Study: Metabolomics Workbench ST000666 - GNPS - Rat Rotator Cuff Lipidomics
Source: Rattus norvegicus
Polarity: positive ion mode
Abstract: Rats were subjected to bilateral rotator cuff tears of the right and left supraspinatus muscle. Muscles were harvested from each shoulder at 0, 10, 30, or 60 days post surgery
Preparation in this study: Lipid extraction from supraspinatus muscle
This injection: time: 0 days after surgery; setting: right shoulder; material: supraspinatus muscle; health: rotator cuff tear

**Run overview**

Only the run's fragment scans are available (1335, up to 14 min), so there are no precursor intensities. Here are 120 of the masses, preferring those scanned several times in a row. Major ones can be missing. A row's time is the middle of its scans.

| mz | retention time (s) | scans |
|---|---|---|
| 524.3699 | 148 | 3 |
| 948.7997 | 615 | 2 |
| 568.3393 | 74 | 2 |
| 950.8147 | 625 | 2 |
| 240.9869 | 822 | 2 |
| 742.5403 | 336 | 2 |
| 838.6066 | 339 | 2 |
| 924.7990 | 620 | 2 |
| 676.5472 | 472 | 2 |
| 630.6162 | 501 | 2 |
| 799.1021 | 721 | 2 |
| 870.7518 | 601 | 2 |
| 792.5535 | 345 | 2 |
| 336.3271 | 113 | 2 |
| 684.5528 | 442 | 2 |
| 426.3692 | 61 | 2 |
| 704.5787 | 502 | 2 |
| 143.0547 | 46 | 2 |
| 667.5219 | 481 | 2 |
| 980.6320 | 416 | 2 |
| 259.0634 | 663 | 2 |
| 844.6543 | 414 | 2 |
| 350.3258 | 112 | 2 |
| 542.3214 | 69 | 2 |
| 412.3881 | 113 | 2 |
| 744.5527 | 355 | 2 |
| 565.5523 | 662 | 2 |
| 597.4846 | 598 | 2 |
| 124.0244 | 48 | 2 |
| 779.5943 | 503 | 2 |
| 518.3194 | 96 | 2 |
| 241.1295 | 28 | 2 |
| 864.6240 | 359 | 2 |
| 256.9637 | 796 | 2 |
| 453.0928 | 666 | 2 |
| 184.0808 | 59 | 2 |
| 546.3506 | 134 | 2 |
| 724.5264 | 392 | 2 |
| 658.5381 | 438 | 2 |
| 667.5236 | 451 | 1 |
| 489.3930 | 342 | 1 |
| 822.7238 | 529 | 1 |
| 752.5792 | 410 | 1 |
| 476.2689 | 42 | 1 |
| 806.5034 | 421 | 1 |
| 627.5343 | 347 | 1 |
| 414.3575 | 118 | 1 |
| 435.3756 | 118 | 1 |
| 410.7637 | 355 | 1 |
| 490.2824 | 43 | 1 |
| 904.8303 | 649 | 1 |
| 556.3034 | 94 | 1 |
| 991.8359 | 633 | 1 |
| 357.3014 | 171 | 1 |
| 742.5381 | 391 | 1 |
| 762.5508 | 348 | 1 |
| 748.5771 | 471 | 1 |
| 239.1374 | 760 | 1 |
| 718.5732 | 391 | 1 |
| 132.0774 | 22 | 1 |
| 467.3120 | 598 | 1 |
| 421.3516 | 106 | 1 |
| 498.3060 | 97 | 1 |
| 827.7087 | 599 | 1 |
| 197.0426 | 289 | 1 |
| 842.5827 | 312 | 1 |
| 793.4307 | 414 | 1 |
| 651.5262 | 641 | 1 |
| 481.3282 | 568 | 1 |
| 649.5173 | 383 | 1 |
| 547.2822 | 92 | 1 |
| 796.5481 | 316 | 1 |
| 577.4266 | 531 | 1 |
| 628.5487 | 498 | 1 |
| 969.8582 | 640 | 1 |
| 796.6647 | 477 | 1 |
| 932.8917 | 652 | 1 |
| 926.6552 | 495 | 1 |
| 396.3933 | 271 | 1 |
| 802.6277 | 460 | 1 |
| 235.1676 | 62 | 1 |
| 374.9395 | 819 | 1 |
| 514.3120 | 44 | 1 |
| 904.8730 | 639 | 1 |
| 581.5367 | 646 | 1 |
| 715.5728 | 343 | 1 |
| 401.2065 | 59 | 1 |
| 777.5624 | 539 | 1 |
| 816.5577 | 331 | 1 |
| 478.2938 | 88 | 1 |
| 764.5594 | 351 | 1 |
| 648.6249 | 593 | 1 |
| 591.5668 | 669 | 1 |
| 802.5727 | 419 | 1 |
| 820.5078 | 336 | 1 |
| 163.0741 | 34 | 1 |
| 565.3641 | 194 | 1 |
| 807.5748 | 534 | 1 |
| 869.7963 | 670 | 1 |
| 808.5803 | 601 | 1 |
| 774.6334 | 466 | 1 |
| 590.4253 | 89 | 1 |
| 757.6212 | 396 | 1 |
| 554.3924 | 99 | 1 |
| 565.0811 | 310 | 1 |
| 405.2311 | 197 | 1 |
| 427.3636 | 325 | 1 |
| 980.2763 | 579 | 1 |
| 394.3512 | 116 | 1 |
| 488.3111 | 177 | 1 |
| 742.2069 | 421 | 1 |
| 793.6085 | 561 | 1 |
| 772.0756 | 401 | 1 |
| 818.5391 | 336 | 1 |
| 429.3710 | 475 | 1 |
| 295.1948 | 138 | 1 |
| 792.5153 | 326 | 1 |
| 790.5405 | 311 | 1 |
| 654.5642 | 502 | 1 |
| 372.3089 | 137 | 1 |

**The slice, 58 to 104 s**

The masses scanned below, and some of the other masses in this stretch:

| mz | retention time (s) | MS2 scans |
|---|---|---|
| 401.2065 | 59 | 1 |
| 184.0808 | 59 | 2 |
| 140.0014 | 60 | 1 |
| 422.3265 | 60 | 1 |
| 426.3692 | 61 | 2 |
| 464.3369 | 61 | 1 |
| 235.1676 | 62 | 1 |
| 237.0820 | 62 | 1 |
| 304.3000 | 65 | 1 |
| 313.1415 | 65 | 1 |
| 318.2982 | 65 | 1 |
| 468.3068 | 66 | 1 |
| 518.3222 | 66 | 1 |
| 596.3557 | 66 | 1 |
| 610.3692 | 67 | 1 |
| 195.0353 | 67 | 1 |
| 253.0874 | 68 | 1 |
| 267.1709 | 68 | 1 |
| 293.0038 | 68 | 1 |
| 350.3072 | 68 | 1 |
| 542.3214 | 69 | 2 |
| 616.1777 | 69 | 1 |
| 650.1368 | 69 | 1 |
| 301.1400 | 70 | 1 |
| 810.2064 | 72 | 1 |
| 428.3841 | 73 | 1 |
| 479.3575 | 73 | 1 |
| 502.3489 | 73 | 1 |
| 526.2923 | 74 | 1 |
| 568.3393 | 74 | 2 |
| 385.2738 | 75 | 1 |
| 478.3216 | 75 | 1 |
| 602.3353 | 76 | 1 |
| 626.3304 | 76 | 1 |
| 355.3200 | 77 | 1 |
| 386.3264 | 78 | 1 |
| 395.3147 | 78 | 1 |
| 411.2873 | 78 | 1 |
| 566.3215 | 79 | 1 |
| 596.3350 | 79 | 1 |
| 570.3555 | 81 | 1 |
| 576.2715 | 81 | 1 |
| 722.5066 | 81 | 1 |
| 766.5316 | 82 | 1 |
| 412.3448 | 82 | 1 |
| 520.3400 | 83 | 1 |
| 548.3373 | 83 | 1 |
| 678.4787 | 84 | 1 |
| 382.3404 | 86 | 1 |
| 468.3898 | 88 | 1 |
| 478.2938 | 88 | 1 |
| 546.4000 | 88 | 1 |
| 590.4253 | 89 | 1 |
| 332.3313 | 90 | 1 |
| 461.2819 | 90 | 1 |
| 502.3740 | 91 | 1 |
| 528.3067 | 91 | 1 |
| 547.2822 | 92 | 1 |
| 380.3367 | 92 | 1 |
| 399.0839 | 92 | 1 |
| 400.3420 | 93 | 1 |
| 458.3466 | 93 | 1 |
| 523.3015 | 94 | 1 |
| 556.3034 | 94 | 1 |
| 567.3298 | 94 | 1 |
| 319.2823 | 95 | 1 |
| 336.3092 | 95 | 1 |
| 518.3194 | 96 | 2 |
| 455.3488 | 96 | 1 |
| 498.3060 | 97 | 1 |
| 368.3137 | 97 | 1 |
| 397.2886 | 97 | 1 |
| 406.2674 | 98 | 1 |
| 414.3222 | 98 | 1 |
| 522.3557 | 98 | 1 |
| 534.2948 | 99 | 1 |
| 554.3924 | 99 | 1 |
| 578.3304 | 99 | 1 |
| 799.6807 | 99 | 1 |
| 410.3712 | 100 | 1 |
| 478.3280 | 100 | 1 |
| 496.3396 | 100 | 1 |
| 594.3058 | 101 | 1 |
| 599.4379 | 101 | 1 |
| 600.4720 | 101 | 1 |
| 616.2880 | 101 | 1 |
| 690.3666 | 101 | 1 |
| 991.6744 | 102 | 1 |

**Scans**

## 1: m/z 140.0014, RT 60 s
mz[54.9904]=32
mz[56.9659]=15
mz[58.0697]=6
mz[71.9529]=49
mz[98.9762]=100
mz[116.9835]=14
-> Likely inorganic or metal-containing ion. Confidence 0.80.

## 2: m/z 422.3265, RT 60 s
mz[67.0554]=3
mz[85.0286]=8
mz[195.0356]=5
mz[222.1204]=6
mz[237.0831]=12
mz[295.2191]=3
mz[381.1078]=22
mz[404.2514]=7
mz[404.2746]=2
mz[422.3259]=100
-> Ion formula probably C25H44NO4+. A better scan would help confirm this.

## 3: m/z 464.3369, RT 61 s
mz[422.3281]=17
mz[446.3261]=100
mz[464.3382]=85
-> Tentatively CC1CCC2N(C1)CC1C(C(O)CC3(O)C1CC1C3CC(O)C3CC(O)CCC31C)C2(C)O (C27H45NO5, [M+H]+). Confidence 0.59. Likely class: Steroids and steroid derivatives.
Ranked candidates for C27H45NO5 [M+H]+: CC1CCC2N(C1)CC1C(C(O)CC3(O)C1CC1C3CC(O)C3CC(O)CCC31C)C2(C)O (59%); not listed (41%)
Assigned peaks: 464.3382: C27H46NO5+ (precursor); 446.3261: C27H44NO4+ (loss of H2O); 422.3281: C25H44NO4+ (loss of C2H2O)

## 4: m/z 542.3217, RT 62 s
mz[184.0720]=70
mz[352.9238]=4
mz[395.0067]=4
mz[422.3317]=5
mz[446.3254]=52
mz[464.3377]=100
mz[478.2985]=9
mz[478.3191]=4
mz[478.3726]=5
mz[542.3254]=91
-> Ion formula probably C28H49NO7P+.

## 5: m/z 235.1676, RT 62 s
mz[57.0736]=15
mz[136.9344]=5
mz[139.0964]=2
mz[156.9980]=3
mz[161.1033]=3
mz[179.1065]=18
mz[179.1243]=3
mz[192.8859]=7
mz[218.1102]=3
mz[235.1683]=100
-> Ion formula C15H23O2+; adduct and structure open. A better scan would help confirm this.

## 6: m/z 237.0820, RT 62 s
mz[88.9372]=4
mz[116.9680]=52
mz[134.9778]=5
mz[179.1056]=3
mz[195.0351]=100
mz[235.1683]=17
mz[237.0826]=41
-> Likely inorganic or metal-containing ion. Confidence 0.93.

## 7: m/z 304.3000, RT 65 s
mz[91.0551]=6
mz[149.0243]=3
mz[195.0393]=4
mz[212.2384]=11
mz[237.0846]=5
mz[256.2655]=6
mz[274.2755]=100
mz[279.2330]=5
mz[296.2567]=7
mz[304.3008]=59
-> Ion formula probably C21H38N+. A better scan would help confirm this. Some main peaks are unassigned, so the spectrum may be mixed.

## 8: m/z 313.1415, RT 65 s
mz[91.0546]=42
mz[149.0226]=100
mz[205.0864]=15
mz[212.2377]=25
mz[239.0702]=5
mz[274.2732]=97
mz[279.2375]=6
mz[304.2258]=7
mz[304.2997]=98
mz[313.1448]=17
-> [M+H]+ of C19H20O4; probably Benzyl butyl phthalate, CCCCOC(=O)c1ccccc1C(=O)OCc1ccccc1 or a near isomer. Some main peaks are unassigned, so the spectrum may be mixed.

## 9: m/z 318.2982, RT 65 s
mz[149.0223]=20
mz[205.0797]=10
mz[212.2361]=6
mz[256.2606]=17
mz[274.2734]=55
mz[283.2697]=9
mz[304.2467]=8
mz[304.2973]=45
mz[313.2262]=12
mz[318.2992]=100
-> Ion formula probably C18H40NO3+. A better scan would help confirm this.

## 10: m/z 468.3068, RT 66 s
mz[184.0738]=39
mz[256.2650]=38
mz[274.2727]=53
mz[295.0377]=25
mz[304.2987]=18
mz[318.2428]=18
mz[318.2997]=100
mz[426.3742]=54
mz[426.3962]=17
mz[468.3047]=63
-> [M+H]+ of LPC 14:0, C22H46NO7P (rule-based lipid annotation).
Assigned peaks: 468.3047: C22H47NO7P+ (precursor); 318.2997: C18H40NO3+ (loss of C4H7O4P); 318.2428: C20H32NO2+; 304.2987: C21H38N+; 274.2727: C16H36NO2+ (loss of C6H11O5P); 256.2650: C16H34NO+; 184.0738: C5H15NO4P+

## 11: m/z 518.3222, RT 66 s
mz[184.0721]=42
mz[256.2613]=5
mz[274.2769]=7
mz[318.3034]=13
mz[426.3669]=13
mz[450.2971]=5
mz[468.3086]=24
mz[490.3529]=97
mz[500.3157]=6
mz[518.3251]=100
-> lysophosphatidylcholine; LPC 18:3; C26H48NO7P; [M+H]+.
Assigned peaks: 518.3251: C26H49NO7P+ (precursor); 500.3157: C26H47NO6P+ (loss of H2O); 468.3086: C22H47NO7P+ (loss of C4H2); 450.2971: C22H45NO6P+ (loss of C4H4O)

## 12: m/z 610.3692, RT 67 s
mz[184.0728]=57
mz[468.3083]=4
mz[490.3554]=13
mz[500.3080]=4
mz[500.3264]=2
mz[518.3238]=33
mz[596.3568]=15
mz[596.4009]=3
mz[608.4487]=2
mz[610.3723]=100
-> Likely the lipid PC 21:1;O2 (C29H56NO10P, [M+H]+). A better scan would help confirm this. Confidence 0.75.
Assigned peaks: 610.3723: C29H57NO10P+ (precursor); 596.3568: C28H55NO10P+ (loss of CH2); 518.3238: C26H49NO7P+ (loss of C3H8O3); 468.3083: C22H47NO7P+ (loss of C7H10O3); 184.0728: C5H15NO4P+

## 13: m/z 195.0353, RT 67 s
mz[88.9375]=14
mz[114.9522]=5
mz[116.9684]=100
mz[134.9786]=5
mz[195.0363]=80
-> Likely inorganic or metal-containing ion. Confidence 0.80.

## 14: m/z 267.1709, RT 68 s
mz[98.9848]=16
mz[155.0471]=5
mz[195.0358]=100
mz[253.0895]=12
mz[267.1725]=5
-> Ion C12H28O4P+, likely [M+H]+ of C12H27O4P; structure open. Some main peaks are unassigned, so the spectrum may be mixed.

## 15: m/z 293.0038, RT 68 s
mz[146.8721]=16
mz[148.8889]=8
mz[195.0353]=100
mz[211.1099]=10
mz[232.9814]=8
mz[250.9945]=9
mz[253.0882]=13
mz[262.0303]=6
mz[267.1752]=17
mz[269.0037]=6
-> Formula candidates: C12H9N2O3S2+ 0.08. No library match.

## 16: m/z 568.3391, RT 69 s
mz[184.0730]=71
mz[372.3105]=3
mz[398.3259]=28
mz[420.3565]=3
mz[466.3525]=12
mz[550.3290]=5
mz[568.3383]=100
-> Likely the lipid LPC 22:6 (C30H50NO7P, [M+H]+). Confidence 0.72.
Assigned peaks: 568.3383: C30H51NO7P+ (precursor); 550.3290: C30H49NO6P+ (loss of H2O); 398.3259: C23H44NO4+ (loss of C7H7O3P); 184.0730: C5H15NO4P+

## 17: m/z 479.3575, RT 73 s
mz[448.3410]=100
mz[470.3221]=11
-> Formula candidates: C25H51O8+ 0.33. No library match.

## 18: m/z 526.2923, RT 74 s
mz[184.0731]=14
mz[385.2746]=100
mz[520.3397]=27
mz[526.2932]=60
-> Ion formula C27H45NO7P+; adduct and structure open. Confidence 1.00.
Assigned peaks: 526.2932: C27H45NO7P+ (precursor); 385.2746: C25H37O3+ (loss of C2H8NO4P); 184.0731: C5H15NO4P+

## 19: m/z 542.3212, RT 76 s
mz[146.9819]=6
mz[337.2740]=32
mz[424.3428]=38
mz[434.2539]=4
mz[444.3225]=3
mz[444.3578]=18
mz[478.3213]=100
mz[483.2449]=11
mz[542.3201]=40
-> Ion formula probably C28H49NO7P+. A better scan would help confirm this.

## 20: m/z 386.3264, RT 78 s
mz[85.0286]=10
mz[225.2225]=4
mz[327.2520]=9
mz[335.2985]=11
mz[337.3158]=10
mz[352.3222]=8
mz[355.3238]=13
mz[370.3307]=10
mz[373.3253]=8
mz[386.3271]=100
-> Level 3: CAR 15:0 | C22H43NO4 | [M+H]+. The spectrum gives chain length, not branching or attachment site.
Assigned peaks: 386.3271: C22H44NO4+ (precursor); 327.2520: C19H35O4+ (loss of C3H9N); 225.2225: C15H29O+ (loss of C7H15NO3); 85.0286: C4H5O2+

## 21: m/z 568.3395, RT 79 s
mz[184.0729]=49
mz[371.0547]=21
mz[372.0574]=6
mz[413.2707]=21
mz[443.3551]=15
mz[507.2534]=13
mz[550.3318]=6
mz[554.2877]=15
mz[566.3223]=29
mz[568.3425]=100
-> Tentatively the lipid LPC 22:6 (C30H50NO7P, [M+H]+). Confidence 0.64.
Assigned peaks: 568.3425: C30H51NO7P+ (precursor); 550.3318: C30H49NO6P+ (loss of H2O); 443.3551: C29H47O3+ (loss of CH4NO4P); 413.2707: C26H37O4+; 184.0729: C5H15NO4P+

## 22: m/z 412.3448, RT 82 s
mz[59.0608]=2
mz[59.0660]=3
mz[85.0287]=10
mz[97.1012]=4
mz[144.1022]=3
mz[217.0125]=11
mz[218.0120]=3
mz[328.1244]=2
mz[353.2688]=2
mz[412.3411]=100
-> Small ions: 97.1012 C7H13+, 85.0287 C4H5O2+, 59.0608 C2H7N2+. No formula scored well. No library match.

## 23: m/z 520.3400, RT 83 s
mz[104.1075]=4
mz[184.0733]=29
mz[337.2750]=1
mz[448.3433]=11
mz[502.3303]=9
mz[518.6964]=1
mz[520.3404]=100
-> Fragments are those of a lysophosphatidylcholine. Mass fits LPC 18:2, C26H50NO7P, as [M+H]+.
Assigned peaks: 520.3404: C26H51NO7P+ (precursor); 502.3303: C26H49NO6P+ (loss of H2O); 184.0733: C5H15NO4P+; 104.1075: C5H14NO+

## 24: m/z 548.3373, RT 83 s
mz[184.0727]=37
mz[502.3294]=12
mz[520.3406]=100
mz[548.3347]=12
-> Formula candidates: C34H46NO5+ 0.36. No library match.

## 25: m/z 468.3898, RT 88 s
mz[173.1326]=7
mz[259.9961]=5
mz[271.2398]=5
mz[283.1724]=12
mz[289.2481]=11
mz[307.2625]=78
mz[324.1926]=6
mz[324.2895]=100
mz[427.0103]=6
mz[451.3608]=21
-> Ion formula probably C24H54NO7+. This spectrum alone may not be enough to confirm it.

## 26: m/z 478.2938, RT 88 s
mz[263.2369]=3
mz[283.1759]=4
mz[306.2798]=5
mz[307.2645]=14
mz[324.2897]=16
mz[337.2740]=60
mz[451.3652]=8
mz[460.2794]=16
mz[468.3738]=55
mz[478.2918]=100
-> Fragments are those of a lysophosphatidylethanolamine. Mass fits LPE 18:2, C23H44NO7P, as [M+H]+.
Assigned peaks: 478.2918: C23H45NO7P+ (precursor); 337.2740: C21H37O3+ (loss of C2H8NO4P); 324.2897: C20H38NO2+ (loss of C3H7O5P); 307.2645: C20H35O2+ (loss of C3H10NO5P); 306.2798: C20H36NO+ (loss of C3H9O6P); 263.2369: C18H31O+

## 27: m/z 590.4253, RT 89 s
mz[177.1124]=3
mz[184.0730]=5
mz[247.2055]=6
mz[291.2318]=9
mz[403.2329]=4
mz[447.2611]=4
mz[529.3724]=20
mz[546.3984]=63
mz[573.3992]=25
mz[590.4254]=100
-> Ion formula probably C31H60NO9+. Confidence 0.78.
Assigned peaks: 590.4254: C31H60NO9+ (precursor); 573.3992: C31H57O9+ (loss of NH3); 546.3984: C29H56NO8+ (loss of C2H4O); 529.3724: C29H53O8+ (loss of C2H7NO); 447.2611: C22H39O9+ (loss of C9H21N); 403.2329: C20H35O8+ (loss of C11H25NO); 291.2318: C19H31O2+; 247.2055: C17H27O+

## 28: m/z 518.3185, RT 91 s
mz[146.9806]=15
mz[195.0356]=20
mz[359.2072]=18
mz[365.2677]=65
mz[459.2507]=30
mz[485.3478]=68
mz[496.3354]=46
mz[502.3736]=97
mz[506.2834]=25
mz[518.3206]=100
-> Ion formula C24H50NNaO7P+; adduct and structure open.

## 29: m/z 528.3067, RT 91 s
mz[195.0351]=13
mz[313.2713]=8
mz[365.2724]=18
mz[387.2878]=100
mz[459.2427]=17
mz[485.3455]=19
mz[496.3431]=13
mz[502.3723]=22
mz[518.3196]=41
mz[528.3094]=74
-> [M+H]+ of LPE 22:5, C27H46NO7P (rule-based lipid annotation). The chain is known only by its carbons and double bonds.
Assigned peaks: 528.3094: C27H47NO7P+ (precursor); 387.2878: C25H39O3+ (loss of C2H8NO4P); 365.2724: C25H35NO+•

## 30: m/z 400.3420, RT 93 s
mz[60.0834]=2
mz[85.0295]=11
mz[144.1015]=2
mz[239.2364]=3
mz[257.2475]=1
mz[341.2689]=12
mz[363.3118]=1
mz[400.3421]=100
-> Ion formula C23H46NO4+; adduct and structure open. Confidence 1.00. Likely class: Fatty Acyls.
Assigned peaks: 400.3421: C23H46NO4+ (precursor); 341.2689: C20H37O4+ (loss of C3H9N); 257.2475: C16H33O2+ (loss of C7H13NO2); 239.2364: C16H31O+ (loss of C7H15NO3); 144.1015: C7H14NO2+

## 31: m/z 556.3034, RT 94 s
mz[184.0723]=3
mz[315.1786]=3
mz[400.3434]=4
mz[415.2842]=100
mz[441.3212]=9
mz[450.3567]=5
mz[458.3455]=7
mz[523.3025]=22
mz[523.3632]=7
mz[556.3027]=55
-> Ion formula C28H47NO8P+; adduct and structure open. Confidence 0.94. Likely class: Glycerophospholipids.
Assigned peaks: 556.3027: C28H47NO8P+ (precursor); 415.2842: C26H39O4+ (loss of C2H8NO4P)

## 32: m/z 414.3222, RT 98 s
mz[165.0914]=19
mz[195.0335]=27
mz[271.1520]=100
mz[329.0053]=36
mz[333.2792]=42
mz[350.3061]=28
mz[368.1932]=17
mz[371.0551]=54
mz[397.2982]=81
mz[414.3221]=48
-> Precursor loses NH3 to 397.2982, CH2O2 + H2O to 350.3061. No formula scored well. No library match.

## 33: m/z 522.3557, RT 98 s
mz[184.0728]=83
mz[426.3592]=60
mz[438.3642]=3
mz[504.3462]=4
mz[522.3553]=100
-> Ion formula C26H53NO7P+; adduct and structure open. Confidence 1.00. Likely class: Glycerophospholipids.
Assigned peaks: 522.3553: C26H53NO7P+ (precursor); 504.3462: C26H51NO6P+ (loss of H2O); 426.3592: C25H48NO4+ (loss of CH5O3P); 184.0728: C5H15NO4P+

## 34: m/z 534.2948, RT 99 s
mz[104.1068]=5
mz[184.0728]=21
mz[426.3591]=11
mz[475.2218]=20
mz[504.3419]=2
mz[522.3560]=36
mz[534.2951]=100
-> Ion formula probably C24H50KNO7P+.

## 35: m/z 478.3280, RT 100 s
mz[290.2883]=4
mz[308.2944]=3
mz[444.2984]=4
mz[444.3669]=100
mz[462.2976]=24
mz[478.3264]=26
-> Ion formula probably C24H49NO6P+. Some main peaks are unassigned, so the spectrum may be mixed.

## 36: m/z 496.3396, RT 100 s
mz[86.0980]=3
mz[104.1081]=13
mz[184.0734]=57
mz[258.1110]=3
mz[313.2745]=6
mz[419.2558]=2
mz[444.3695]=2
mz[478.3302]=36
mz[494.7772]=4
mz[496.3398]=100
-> lysophosphatidylcholine; LPC 16:0; C24H50NO7P; [M+H]+. The spectrum gives chain length, not branching or attachment site.
Assigned peaks: 496.3398: C24H51NO7P+ (precursor); 478.3302: C24H49NO6P+ (loss of H2O); 419.2558: C21H40O6P+; 313.2745: C19H37O3+ (loss of C5H14NO4P); 258.1110: C8H21NO6P+; 184.0734: C5H15NO4P+

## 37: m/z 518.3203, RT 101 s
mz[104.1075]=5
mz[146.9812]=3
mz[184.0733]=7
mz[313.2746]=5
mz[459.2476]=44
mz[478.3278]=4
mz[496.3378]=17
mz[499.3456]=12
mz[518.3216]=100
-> Elutes with scan 36, and the two masses fit one molecule, C24H50NO7P, as [M+H]+ there and [M+Na]+ here. Likely the lipid LPC 16:0 (C24H50NO7P, [M+Na]+). Confidence 0.74.
Assigned peaks: 518.3216: C24H50NNaO7P+ (precursor); 459.2476: C21H41NaO7P+ (loss of C3H9N); 313.2746: C19H37O3+; 146.9812: C2H5NaO4P+; 104.1075: C5H14NO+

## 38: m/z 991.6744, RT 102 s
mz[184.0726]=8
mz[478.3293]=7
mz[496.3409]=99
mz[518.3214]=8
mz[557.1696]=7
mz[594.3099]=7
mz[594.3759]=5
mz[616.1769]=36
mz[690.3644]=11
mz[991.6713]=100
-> Elutes with scan 36, and together they fit one molecule, C24H50NO7P, as [M+H]+ there and [2M+H]+ here. Tentatively the lipid LPC 16:0 (C24H50NO7P, [2M+H]+). Another ion of the same compound would help confirm this. Confidence 0.61.
Assigned peaks: 991.6713: C48H101N2O14P2+ (precursor); 594.3759: C29H57NO9P+; 184.0726: C5H15NO4P+

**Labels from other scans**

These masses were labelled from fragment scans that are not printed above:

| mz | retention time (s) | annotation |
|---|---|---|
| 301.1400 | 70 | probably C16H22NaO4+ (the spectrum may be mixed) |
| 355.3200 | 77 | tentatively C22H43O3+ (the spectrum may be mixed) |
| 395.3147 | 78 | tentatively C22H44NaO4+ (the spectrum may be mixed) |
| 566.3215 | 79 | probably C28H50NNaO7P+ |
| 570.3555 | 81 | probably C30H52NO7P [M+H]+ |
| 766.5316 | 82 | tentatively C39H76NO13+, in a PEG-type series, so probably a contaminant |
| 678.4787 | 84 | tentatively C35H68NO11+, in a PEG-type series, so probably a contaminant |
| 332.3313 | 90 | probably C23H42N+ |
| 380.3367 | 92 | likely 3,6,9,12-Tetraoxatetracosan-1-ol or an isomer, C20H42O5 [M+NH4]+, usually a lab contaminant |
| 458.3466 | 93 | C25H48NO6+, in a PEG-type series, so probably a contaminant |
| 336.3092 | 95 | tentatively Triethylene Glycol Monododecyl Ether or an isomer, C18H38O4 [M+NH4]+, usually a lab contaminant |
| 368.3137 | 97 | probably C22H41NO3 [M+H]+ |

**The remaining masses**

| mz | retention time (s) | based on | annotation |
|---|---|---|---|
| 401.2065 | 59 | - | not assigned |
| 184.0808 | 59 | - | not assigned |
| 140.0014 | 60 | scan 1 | probably an inorganic or metal-containing ion |
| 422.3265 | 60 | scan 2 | tentatively C25H44NO4+ |
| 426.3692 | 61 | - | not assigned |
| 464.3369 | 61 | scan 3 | tentatively CC1CCC2N(C1)CC1C(C(O)CC3(O)C1CC1C3CC(O)C3CC(O)CCC31C)C2(C)O, C27H45NO5 [M+H]+ |
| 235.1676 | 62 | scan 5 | probably C15H23O2+ |
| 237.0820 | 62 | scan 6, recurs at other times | probably an inorganic or metal-containing ion (perhaps background, or a peak's tail) |
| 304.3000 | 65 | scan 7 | tentatively C21H38N+ (the spectrum may be mixed) |
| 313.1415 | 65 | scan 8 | likely Benzyl butyl phthalate or an isomer, C19H20O4 [M+H]+ (the spectrum may be mixed), usually a lab contaminant |
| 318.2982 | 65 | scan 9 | tentatively C18H40NO3+ |
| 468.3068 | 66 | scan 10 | LPC 14:0, C22H46NO7P [M+H]+ |
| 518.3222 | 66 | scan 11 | LPC 18:3, C26H48NO7P [M+H]+ |
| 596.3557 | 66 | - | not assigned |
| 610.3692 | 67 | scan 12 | likely PC 21:1;O2, C29H56NO10P [M+H]+ |
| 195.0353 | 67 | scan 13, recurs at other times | probably an inorganic or metal-containing ion (perhaps background, or a peak's tail) |
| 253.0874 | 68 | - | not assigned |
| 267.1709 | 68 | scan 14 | probably C12H27O4P [M+H]+ (the spectrum may be mixed) |
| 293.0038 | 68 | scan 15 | not assigned |
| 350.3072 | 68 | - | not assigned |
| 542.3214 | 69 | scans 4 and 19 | tentatively C28H49NO7P+ |
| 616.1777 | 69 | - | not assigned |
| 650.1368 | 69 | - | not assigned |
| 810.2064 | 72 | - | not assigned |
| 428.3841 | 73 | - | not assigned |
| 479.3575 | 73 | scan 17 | not assigned |
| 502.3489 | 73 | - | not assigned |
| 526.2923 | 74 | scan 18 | C27H45NO7P+ |
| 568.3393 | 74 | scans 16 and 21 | likely LPC 22:6, C30H50NO7P [M+H]+ |
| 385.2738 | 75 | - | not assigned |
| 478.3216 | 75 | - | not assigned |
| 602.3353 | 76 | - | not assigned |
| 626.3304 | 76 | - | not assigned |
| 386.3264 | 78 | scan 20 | CAR 15:0, C22H43NO4 [M+H]+ |
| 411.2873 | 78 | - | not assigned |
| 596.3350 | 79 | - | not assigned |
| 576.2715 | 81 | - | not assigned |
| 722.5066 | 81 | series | probably a PEG-type polymer or detergent, one of a series 44.026 Da apart in neutral mass |
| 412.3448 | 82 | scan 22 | not assigned |
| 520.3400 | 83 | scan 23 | LPC 18:2, C26H50NO7P [M+H]+ |
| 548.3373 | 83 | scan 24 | not assigned |
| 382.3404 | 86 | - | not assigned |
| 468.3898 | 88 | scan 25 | tentatively C24H54NO7+ |
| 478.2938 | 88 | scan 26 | LPE 18:2, C23H44NO7P [M+H]+ |
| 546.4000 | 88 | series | probably a PEG-type polymer or detergent, one of a series 44.026 Da apart in neutral mass |
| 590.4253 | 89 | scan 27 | tentatively C31H60NO9+, in a PEG-type series, so probably a contaminant |
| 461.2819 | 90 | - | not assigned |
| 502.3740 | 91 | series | probably a PEG-type polymer or detergent, one of a series 44.026 Da apart in neutral mass |
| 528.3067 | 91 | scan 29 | LPE 22:5, C27H46NO7P [M+H]+ |
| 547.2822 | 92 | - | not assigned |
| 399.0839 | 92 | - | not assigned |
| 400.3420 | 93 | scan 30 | C23H46NO4+ |
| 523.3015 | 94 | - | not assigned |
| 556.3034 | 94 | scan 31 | C28H47NO8P+ |
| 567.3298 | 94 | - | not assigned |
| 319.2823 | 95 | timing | probably [M+H]+ of the molecule that gives 336.3092 (tentatively Triethylene Glycol Monododecyl Ether or an isomer), usually a lab contaminant |
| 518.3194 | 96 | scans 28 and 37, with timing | probably [M+Na]+ of the molecule that gives 496.3396 (LPC 16:0) |
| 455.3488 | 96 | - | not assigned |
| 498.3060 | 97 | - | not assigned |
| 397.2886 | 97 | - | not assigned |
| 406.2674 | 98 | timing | probably [M+K]+ of the molecule that gives 368.3137 (C22H41NO3) |
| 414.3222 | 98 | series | probably a PEG-type polymer or detergent, one of a series 44.026 Da apart in neutral mass |
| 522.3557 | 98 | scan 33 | C26H53NO7P+ |
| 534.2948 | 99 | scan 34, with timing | probably [M+K]+ of the molecule that gives 496.3396 (LPC 16:0) |
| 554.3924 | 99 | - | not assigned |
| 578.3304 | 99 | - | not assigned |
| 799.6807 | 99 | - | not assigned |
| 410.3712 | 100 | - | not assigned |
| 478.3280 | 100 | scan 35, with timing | probably [M+H-H2O]+ of the molecule that gives 496.3396 (LPC 16:0) |
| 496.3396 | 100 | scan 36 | LPC 16:0, C24H50NO7P [M+H]+ |
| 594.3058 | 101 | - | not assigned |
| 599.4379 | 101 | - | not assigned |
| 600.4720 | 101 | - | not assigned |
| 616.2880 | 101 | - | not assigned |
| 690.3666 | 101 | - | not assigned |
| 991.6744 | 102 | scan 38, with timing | probably [2M+H]+ of the molecule that gives 496.3396 (LPC 16:0) |

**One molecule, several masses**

- At 95 s, 2 masses probably come from one molecule, tentatively Triethylene Glycol Monododecyl Ether or an isomer (C18H38O4), usually a lab contaminant: 336.3092 [M+NH4]+ and 319.2823 [M+H]+.
- At 97 s, 2 masses probably come from one molecule, C22H41NO3: 368.3137 [M+H]+ and 406.2674 [M+K]+.
- At 100 s, 5 masses probably come from one molecule, LPC 16:0 (C24H50NO7P): 496.3396 [M+H]+, 518.3194 [M+Na]+, 534.2948 [M+K]+, 478.3280 [M+H-H2O]+ and 991.6744 [2M+H]+.